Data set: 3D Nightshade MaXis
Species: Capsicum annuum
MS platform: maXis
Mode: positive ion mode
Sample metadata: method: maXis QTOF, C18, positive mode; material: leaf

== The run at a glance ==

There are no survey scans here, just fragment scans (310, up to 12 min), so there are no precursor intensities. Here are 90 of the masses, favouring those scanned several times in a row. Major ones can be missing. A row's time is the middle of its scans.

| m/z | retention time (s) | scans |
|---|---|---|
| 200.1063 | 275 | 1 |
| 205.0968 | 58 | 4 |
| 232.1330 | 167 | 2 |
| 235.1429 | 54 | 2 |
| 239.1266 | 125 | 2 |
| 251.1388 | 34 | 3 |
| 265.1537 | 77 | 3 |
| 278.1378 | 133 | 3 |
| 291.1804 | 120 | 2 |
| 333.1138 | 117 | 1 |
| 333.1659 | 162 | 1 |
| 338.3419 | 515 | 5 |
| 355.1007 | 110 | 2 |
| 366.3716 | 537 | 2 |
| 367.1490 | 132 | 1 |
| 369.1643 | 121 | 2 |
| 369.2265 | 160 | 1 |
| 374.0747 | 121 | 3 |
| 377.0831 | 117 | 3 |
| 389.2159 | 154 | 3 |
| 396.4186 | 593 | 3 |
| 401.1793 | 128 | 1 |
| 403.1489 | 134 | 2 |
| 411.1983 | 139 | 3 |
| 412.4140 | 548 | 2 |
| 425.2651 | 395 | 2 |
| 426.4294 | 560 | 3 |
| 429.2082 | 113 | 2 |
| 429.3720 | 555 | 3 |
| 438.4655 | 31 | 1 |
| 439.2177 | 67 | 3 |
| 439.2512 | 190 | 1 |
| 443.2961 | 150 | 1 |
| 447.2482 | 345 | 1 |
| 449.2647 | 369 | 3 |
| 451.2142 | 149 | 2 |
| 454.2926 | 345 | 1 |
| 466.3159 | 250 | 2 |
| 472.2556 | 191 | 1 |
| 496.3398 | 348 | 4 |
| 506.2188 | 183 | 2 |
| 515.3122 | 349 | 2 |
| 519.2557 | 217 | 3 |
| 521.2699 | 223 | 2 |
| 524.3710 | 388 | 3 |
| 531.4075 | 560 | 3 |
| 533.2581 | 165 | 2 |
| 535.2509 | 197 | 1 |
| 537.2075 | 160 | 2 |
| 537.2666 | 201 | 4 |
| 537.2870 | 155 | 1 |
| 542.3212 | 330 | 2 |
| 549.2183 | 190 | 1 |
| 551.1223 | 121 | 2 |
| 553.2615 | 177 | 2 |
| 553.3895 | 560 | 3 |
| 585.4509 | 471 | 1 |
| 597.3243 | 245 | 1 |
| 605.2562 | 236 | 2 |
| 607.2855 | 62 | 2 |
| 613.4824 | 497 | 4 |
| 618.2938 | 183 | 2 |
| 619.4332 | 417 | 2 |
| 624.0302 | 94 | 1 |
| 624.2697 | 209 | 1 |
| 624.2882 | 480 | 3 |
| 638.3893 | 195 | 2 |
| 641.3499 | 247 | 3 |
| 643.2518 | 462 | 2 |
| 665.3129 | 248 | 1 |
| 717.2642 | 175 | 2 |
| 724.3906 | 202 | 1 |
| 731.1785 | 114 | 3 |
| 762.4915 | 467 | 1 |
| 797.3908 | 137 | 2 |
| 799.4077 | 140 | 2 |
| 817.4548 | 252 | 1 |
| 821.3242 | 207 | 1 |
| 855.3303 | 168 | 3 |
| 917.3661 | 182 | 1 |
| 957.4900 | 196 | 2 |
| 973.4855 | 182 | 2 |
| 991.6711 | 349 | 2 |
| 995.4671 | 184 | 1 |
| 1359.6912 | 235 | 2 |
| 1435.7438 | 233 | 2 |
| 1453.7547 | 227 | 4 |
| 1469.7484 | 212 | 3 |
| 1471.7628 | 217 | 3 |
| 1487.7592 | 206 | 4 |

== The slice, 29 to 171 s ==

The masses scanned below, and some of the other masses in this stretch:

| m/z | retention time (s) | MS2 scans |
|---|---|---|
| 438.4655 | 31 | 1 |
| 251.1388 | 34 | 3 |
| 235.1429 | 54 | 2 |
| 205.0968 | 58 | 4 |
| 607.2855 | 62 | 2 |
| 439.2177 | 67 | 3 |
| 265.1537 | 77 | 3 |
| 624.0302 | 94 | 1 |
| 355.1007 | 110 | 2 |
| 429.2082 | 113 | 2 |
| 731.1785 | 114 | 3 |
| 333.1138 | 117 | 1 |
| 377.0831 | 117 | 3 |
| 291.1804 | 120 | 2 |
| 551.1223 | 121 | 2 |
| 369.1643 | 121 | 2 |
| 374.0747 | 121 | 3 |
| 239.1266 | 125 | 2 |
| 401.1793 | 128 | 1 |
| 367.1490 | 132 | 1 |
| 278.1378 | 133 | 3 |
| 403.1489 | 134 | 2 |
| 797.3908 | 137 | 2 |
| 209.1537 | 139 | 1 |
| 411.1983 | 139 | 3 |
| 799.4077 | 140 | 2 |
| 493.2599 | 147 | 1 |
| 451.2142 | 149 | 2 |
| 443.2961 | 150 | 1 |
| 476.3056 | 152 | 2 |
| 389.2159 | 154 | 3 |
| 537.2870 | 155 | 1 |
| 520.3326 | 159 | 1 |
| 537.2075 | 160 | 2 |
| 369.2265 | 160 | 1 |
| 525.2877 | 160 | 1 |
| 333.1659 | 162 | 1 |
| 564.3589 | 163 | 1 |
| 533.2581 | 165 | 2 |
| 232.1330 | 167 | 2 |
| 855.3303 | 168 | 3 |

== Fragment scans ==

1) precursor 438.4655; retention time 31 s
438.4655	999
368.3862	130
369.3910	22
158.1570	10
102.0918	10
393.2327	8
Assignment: Ranked ion formulas (unconfirmed): C29H60NO+, score 0.68. The first would be C29H59NO as [M+H]+. Assuming C29H60NO+: peaks explained: 368.3862 C24H50NO+, 102.0918 C5H12NO+. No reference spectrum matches.

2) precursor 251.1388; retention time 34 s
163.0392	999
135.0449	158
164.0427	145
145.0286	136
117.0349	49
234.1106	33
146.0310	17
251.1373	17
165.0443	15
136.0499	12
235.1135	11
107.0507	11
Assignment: [M+H]+ of C13H18N2O3, probably Caffeoyl putrescin, NCCCCNC(=O)C=Cc1ccc(O)c(O)c1. Likely class: Cinnamic acids and derivatives.
Assigned peaks: 135.0449 = C8H7O2+ loss of C5H12N2O; 163.0392 = C9H7O3+ caffeoyl acylium; 251.1373 = C13H19N2O3+ precursor
Ranked candidates for C13H18N2O3 [M+H]+: 0.88 Caffeoyl putrescin, NCCCCNC(=O)C=Cc1ccc(O)c(O)c1; 0.12 something else

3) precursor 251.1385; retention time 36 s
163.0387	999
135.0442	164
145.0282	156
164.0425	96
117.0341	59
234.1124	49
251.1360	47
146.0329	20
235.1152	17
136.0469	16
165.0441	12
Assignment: [M+H]+ of C13H18N2O3, probably Caffeoyl putrescin, NCCCCNC(=O)C=Cc1ccc(O)c(O)c1. Likely class: Cinnamic acids and derivatives.
Assigned peaks: 117.0341 = C8H5O+ loss of C5H14N2O2; 135.0442 = C8H7O2+ loss of C5H12N2O; 163.0387 = C9H7O3+ caffeoyl acylium; 234.1124 = C13H16NO3+ loss of NH3; 251.1360 = C13H19N2O3+ precursor
Ranked candidates for C13H18N2O3 [M+H]+: 0.88 Caffeoyl putrescin, NCCCCNC(=O)C=Cc1ccc(O)c(O)c1; 0.12 something else

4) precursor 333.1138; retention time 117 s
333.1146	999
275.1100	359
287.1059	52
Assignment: Tentative composition C12H22NaO9+.
Assigned peaks: 275.1100 = C10H20NaO7+ loss of C2H2O2; 333.1146 = C12H22NaO9+ precursor

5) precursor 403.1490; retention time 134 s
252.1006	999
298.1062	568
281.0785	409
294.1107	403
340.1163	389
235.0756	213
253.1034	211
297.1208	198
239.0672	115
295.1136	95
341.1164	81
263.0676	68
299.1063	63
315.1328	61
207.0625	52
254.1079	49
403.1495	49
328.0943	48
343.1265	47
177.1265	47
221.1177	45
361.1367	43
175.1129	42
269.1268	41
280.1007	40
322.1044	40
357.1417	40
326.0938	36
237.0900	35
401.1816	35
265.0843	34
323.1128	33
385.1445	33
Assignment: Tentative composition C20H23N2O7+.
Assigned peaks: 177.1265 = C12H17O+; 221.1177 = C13H17O3+ loss of C7H6N2O4; 235.0756 = C16H11O2+ loss of C4H12N2O5; 239.0672 = C10H11N2O5+ loss of C10H12O2; 252.1006 = C16H14NO2+ loss of C4H9NO5; 263.0676 = C12H11N2O5+ loss of C8H12O2; 269.1268 = C16H17N2O2+ loss of C4H6O5; 281.0785 = C17H13O4+ loss of C3H10N2O3; 294.1107 = C18H16NO3+ loss of C2H7NO4; 298.1062 = C17H16NO4+ loss of C3H7NO3; 315.1328 = C17H19N2O4+ loss of C3H4O3; 340.1163 = C19H18NO5+ loss of CH5NO2; 343.1265 = C18H19N2O5+ loss of C2H4O2; 361.1367 = C18H21N2O6+ loss of C2H2O; 403.1495 = C20H23N2O7+ precursor
Ranked candidates for C20H22N2O7 [M+H]+: 0.12 CC(=O)NC(Cc1ccc(O)c(-c2cc(CC(N)C(=O)O)ccc2O)c1)C(=O)O (in silico); 0.88 something else

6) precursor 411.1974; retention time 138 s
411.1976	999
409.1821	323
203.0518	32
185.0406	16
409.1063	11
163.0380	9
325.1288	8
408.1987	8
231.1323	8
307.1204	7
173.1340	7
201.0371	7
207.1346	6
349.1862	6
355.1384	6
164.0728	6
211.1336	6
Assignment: Tentative composition C19H32NaO8+.

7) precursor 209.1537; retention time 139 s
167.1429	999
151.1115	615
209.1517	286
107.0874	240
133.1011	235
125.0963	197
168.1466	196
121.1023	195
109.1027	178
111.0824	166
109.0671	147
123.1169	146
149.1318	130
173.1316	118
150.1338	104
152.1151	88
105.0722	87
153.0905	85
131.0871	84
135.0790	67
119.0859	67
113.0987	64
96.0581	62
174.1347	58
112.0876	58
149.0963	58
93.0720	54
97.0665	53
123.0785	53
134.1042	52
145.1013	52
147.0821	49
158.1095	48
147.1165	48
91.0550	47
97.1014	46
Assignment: C13H21O2+; most likely C13H20O2 as [M+H]+. No structure assigned.
Assigned peaks: 91.0550 = C7H7+ loss of C6H14O2; 97.1014 = C7H13+ loss of C6H8O2; 119.0859 = C9H11+ loss of C4H10O2; 123.1169 = C9H15+ loss of C4H6O2; 125.0963 = C8H13O+ loss of C5H8O; 133.1011 = C10H13+ loss of C3H8O2; 135.0790 = C9H11O+ loss of C4H10O; 145.1013 = C11H13+; 147.1165 = C11H15+ loss of C2H6O2; 149.0963 = C10H13O+ loss of C3H8O; 149.1318 = C11H17+ loss of C2H4O2; 151.1115 = C10H15O+ loss of C3H6O; 153.0905 = C9H13O2+ loss of C4H8; 167.1429 = C11H19O+ loss of C2H2O; 173.1316 = C13H17+ loss of 2 H2O; 209.1517 = C13H21O2+ precursor

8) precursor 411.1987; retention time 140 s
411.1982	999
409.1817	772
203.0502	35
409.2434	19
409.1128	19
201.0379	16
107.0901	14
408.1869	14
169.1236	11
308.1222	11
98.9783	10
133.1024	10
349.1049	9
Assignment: Tentative composition C19H32NaO8+.

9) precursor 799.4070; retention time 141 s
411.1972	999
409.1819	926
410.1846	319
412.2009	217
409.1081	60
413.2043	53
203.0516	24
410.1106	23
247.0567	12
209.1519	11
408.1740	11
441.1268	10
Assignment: Tentative composition C38H64NaO16+.

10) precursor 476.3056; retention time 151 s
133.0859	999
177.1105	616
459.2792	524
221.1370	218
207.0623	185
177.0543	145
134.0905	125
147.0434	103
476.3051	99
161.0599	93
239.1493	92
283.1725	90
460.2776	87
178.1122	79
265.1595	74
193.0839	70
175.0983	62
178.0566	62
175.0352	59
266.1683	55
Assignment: [M+NH4]+ of C20H42O11, probably decaethylene glycol, OCCOCCOCCOCCOCCOCCOCCOCCOCCOCCO. Likely class: Organooxygen compounds.
Assigned peaks: 133.0859 = C6H13O3+; 147.0434 = C9H7O2+; 161.0599 = C10H9O2+; 177.0543 = C10H9O3+; 177.1105 = C8H17O4+; 221.1370 = C10H21O5+; 239.1493 = C10H23O6+; 459.2792 = C20H43O11+ loss of NH3; 460.2776 = C19H42NO11+ loss of CH4; 476.3051 = C20H46NO11+ precursor
Ranked candidates for C20H42O11 [M+NH4]+: 0.84 decaethylene glycol, OCCOCCOCCOCCOCCOCCOCCOCCOCCOCCO; 0.16 something else

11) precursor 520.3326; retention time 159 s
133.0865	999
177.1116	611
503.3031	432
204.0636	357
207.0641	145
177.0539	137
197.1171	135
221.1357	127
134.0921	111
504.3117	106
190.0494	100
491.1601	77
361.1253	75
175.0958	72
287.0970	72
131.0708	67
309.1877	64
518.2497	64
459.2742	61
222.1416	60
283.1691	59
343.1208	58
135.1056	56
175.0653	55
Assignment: [M+NH4]+ of C22H46O12, probably undecaethylene glycol, OCCOCCOCCOCCOCCOCCOCCOCCOCCOCCOCCO. Likely class: Organooxygen compounds.
Assigned peaks: 131.0708 = C6H11O3+; 133.0865 = C6H13O3+; 175.0958 = C8H15O4+; 177.0539 = C10H9O3+; 177.1116 = C8H17O4+; 190.0494 = C10H8NO3+; 197.1171 = C11H17O3+; 207.0641 = C11H11O4+; 283.1691 = C19H23O2+; 503.3031 = C22H47O12+ loss of NH3
Ranked candidates for C22H46O12 [M+NH4]+: 0.74 undecaethylene glycol, OCCOCCOCCOCCOCCOCCOCCOCCOCCOCCOCCO; 0.26 something else

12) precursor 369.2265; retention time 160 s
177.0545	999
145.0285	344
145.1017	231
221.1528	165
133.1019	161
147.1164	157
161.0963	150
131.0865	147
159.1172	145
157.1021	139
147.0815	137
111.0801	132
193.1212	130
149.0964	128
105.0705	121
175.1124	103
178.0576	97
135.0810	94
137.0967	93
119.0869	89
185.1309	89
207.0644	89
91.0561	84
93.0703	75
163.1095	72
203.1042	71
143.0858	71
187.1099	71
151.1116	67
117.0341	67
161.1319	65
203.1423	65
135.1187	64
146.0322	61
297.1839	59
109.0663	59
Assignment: Ranked ion formulas (unconfirmed): C20H33O6+, score 0.71. Assuming C20H33O6+: peaks explained: 297.1839 C20H25O2+, 221.1528 C14H21O2+, 203.1423 C14H19O+, 193.1212 C12H17O2+, 185.1309 C14H17+, 177.0545 C10H9O3+, 175.1124 C12H15O+, 161.1319 C12H17+, 161.0963 C11H13O+, 159.1172 C12H15+, 151.1116 C10H15O+, 149.0964 C10H13O+, 147.1164 C11H15+, 145.1017 C11H13+, 145.0285 C9H5O2+, 143.0858 C11H11+, 137.0967 C9H13O+, 135.0810 C9H11O+, 133.1019 C10H13+, 131.0865 C10H11+, 117.0341 C8H5O+, 111.0801 C7H11O+, 105.0705 C8H9+, 93.0703 C7H9+. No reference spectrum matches.

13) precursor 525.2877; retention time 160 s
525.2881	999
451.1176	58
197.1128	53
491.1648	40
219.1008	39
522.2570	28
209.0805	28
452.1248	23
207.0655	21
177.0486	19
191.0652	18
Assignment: Appears at about the same time as scan 11, and together they fit one molecule, C22H46O12, as [M+NH4]+ there and [M+Na]+ here. The ion is then C22H46NaO12+.

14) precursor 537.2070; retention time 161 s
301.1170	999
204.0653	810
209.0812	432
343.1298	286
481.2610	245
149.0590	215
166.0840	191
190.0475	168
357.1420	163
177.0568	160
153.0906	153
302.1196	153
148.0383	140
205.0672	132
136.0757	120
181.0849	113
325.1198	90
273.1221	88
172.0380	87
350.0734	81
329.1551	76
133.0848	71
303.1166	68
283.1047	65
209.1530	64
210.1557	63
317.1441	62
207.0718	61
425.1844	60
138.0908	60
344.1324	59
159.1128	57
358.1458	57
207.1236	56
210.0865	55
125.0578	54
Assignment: Tentative composition C25H33N2O11+.
Assigned peaks: 133.0848 = C6H13O3+; 136.0757 = C8H10NO+; 138.0908 = C8H12NO+; 148.0383 = C8H6NO2+; 149.0590 = C9H9O2+; 153.0906 = C9H13O2+; 159.1128 = C7H15N2O2+; 172.0380 = C10H6NO2+; 177.0568 = C13H7N+•; 181.0849 = C10H13O3+; 204.0653 = C11H10NO3+; 207.1236 = C9H19O5+; 209.0812 = C11H13O4+; 209.1530 = C13H21O2+; 273.1221 = C15H17N2O3+; 301.1170 = C16H17N2O4+; 303.1166 = C12H19N2O7+; 317.1441 = C11H25O10+; 357.1420 = C19H21N2O5+ loss of C6H12O6

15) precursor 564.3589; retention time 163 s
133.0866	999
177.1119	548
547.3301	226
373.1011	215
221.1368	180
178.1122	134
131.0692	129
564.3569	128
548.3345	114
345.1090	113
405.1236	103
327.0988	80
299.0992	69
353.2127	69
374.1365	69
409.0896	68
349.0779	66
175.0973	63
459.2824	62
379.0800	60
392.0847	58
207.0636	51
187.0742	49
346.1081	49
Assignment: [M+NH4]+ of C24H50O13, probably dodecaethylene glycol, OCCOCCOCCOCCOCCOCCOCCOCCOCCOCCOCCOCCO. Likely class: Organooxygen compounds.
Assigned peaks: 131.0692 = C6H11O3+; 133.0866 = C6H13O3+; 175.0973 = C8H15O4+; 177.1119 = C8H17O4+; 187.0742 = C12H11O2+; 207.0636 = C11H11O4+; 221.1368 = C10H21O5+; 547.3301 = C24H51O13+ loss of NH3; 564.3569 = C24H54NO13+ precursor
Ranked candidates for C24H50O13 [M+NH4]+: 0.77 dodecaethylene glycol, OCCOCCOCCOCCOCCOCCOCCOCCOCCOCCOCCOCCO; 0.23 something else

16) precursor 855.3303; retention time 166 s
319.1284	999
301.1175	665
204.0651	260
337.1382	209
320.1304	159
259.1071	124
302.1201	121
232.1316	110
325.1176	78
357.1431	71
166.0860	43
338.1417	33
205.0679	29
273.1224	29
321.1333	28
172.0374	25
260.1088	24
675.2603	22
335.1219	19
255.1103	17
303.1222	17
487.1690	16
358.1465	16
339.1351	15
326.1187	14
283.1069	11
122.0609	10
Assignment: Tentative composition C41H51N4O16+.
Assigned peaks: 166.0860 = C9H12NO2+; 204.0651 = C11H10NO3+; 259.1071 = C14H15N2O3+; 301.1175 = C16H17N2O4+; 319.1284 = C16H19N2O5+; 325.1176 = C18H17N2O4+; 337.1382 = C16H21N2O6+; 357.1431 = C19H21N2O5+

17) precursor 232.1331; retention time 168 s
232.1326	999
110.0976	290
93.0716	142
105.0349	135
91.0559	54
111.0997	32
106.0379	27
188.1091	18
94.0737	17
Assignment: Tentative composition C14H18NO2+. This spectrum alone may not be enough to confirm it.

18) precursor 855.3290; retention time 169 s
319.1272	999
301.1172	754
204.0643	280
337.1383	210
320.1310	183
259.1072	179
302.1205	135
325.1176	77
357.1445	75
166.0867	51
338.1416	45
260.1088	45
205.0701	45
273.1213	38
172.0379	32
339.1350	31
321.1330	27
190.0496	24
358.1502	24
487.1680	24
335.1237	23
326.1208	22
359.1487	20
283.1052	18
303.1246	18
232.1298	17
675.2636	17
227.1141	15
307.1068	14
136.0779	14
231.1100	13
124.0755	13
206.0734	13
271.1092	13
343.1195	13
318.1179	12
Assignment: Tentative composition C41H51N4O16+.
Assigned peaks: 166.0867 = C9H12NO2+; 204.0643 = C11H10NO3+; 259.1072 = C14H15N2O3+; 301.1172 = C16H17N2O4+; 319.1272 = C16H19N2O5+; 325.1176 = C18H17N2O4+; 337.1383 = C16H21N2O6+; 357.1445 = C19H21N2O5+

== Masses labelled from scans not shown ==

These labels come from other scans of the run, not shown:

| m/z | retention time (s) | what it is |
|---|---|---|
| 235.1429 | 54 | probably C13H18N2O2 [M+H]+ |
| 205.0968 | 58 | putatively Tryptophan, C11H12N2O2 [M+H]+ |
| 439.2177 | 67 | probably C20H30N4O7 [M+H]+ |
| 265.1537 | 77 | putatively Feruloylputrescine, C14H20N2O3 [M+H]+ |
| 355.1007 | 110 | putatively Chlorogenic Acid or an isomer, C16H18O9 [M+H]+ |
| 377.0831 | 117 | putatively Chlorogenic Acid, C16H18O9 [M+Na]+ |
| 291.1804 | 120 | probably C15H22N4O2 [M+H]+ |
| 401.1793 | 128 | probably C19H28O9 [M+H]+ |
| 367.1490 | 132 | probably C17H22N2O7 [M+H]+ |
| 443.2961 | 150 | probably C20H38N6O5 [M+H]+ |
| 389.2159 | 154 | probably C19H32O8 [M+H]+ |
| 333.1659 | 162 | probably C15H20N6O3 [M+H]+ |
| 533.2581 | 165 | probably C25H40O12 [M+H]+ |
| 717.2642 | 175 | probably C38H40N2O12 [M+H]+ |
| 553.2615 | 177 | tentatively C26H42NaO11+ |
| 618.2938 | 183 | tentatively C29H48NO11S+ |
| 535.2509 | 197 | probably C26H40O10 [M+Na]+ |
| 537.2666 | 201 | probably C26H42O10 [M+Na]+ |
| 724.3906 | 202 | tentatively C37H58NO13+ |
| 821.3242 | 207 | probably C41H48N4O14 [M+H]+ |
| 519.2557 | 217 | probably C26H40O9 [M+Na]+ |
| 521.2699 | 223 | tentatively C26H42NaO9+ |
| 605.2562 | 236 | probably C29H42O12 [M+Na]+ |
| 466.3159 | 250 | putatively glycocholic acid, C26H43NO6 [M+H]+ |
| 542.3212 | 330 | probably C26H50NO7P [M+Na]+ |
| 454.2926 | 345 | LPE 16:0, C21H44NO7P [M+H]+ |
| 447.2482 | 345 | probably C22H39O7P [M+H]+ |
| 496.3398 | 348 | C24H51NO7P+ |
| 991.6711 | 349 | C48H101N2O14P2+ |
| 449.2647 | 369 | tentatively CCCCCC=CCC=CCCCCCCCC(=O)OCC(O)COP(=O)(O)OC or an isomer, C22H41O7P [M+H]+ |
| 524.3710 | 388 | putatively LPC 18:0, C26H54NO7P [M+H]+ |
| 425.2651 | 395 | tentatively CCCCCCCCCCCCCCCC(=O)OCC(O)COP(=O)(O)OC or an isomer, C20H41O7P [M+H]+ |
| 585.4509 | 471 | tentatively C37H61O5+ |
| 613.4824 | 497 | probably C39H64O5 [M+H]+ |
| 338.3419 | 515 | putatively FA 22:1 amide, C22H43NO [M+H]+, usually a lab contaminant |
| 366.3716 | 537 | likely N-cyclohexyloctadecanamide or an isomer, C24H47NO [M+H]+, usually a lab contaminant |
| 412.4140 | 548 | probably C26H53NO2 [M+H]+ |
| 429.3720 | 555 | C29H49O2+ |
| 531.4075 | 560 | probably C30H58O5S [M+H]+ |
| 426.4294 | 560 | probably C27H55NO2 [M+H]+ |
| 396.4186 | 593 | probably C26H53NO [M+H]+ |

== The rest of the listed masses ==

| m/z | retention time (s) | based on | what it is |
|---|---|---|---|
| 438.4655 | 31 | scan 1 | unknown |
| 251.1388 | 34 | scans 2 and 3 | likely Caffeoyl putrescin, C13H18N2O3 [M+H]+ |
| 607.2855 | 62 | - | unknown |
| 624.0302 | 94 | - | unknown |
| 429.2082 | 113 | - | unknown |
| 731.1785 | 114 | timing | probably [2M+Na]+ of the molecule that gives 355.1007 (putatively Chlorogenic Acid or an isomer) |
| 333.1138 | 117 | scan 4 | tentatively C12H22NaO9+ |
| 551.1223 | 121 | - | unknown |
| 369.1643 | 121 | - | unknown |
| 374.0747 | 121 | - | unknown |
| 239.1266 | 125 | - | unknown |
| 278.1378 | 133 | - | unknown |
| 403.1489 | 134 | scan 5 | tentatively C20H23N2O7+ |
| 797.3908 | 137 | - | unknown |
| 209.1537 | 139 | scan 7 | probably C13H20O2 [M+H]+ |
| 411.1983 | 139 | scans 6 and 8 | tentatively C19H32NaO8+ |
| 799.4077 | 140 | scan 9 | tentatively C38H64NaO16+ |
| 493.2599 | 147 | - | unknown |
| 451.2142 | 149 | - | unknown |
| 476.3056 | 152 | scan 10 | likely decaethylene glycol, C20H42O11 [M+NH4]+, usually a lab contaminant |
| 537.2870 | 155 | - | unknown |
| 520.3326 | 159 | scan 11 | likely undecaethylene glycol, C22H46O12 [M+NH4]+, usually a lab contaminant |
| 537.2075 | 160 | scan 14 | tentatively C25H33N2O11+ |
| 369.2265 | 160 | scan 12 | unknown |
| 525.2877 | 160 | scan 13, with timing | probably [M+Na]+ of the molecule that gives 520.3326 (likely undecaethylene glycol), usually a lab contaminant |
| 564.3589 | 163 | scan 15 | likely dodecaethylene glycol, C24H50O13 [M+NH4]+, usually a lab contaminant |
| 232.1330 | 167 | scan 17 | tentatively C14H18NO2+ |
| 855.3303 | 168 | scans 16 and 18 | tentatively C41H51N4O16+ |
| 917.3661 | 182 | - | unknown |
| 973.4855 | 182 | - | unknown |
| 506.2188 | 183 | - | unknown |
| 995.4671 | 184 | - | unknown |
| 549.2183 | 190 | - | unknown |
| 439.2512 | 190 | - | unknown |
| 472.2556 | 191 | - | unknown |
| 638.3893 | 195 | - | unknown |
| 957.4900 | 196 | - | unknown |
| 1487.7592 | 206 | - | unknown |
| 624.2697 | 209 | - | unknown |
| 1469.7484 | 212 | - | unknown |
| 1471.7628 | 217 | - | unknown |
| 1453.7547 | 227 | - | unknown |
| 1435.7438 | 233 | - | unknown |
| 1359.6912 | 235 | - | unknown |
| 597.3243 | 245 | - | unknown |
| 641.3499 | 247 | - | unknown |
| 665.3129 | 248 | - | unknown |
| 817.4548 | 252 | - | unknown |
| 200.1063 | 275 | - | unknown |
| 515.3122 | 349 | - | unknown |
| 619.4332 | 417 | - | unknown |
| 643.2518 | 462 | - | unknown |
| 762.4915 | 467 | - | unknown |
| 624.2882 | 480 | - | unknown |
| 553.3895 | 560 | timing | probably [M+Na]+ of the molecule that gives 531.4075 (C30H58O5S) |

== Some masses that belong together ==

- At 110 s, 2 masses probably come from one molecule, putatively Chlorogenic Acid or an isomer (C16H18O9): 355.1007 [M+H]+ and 731.1785 [2M+Na]+.
- At 159 s, 2 masses probably come from one molecule, likely undecaethylene glycol (C22H46O12), usually a lab contaminant: 520.3326 [M+NH4]+ and 525.2877 [M+Na]+.
- At 560 s, 2 masses probably come from one molecule, C30H58O5S: 531.4075 [M+H]+ and 553.3895 [M+Na]+.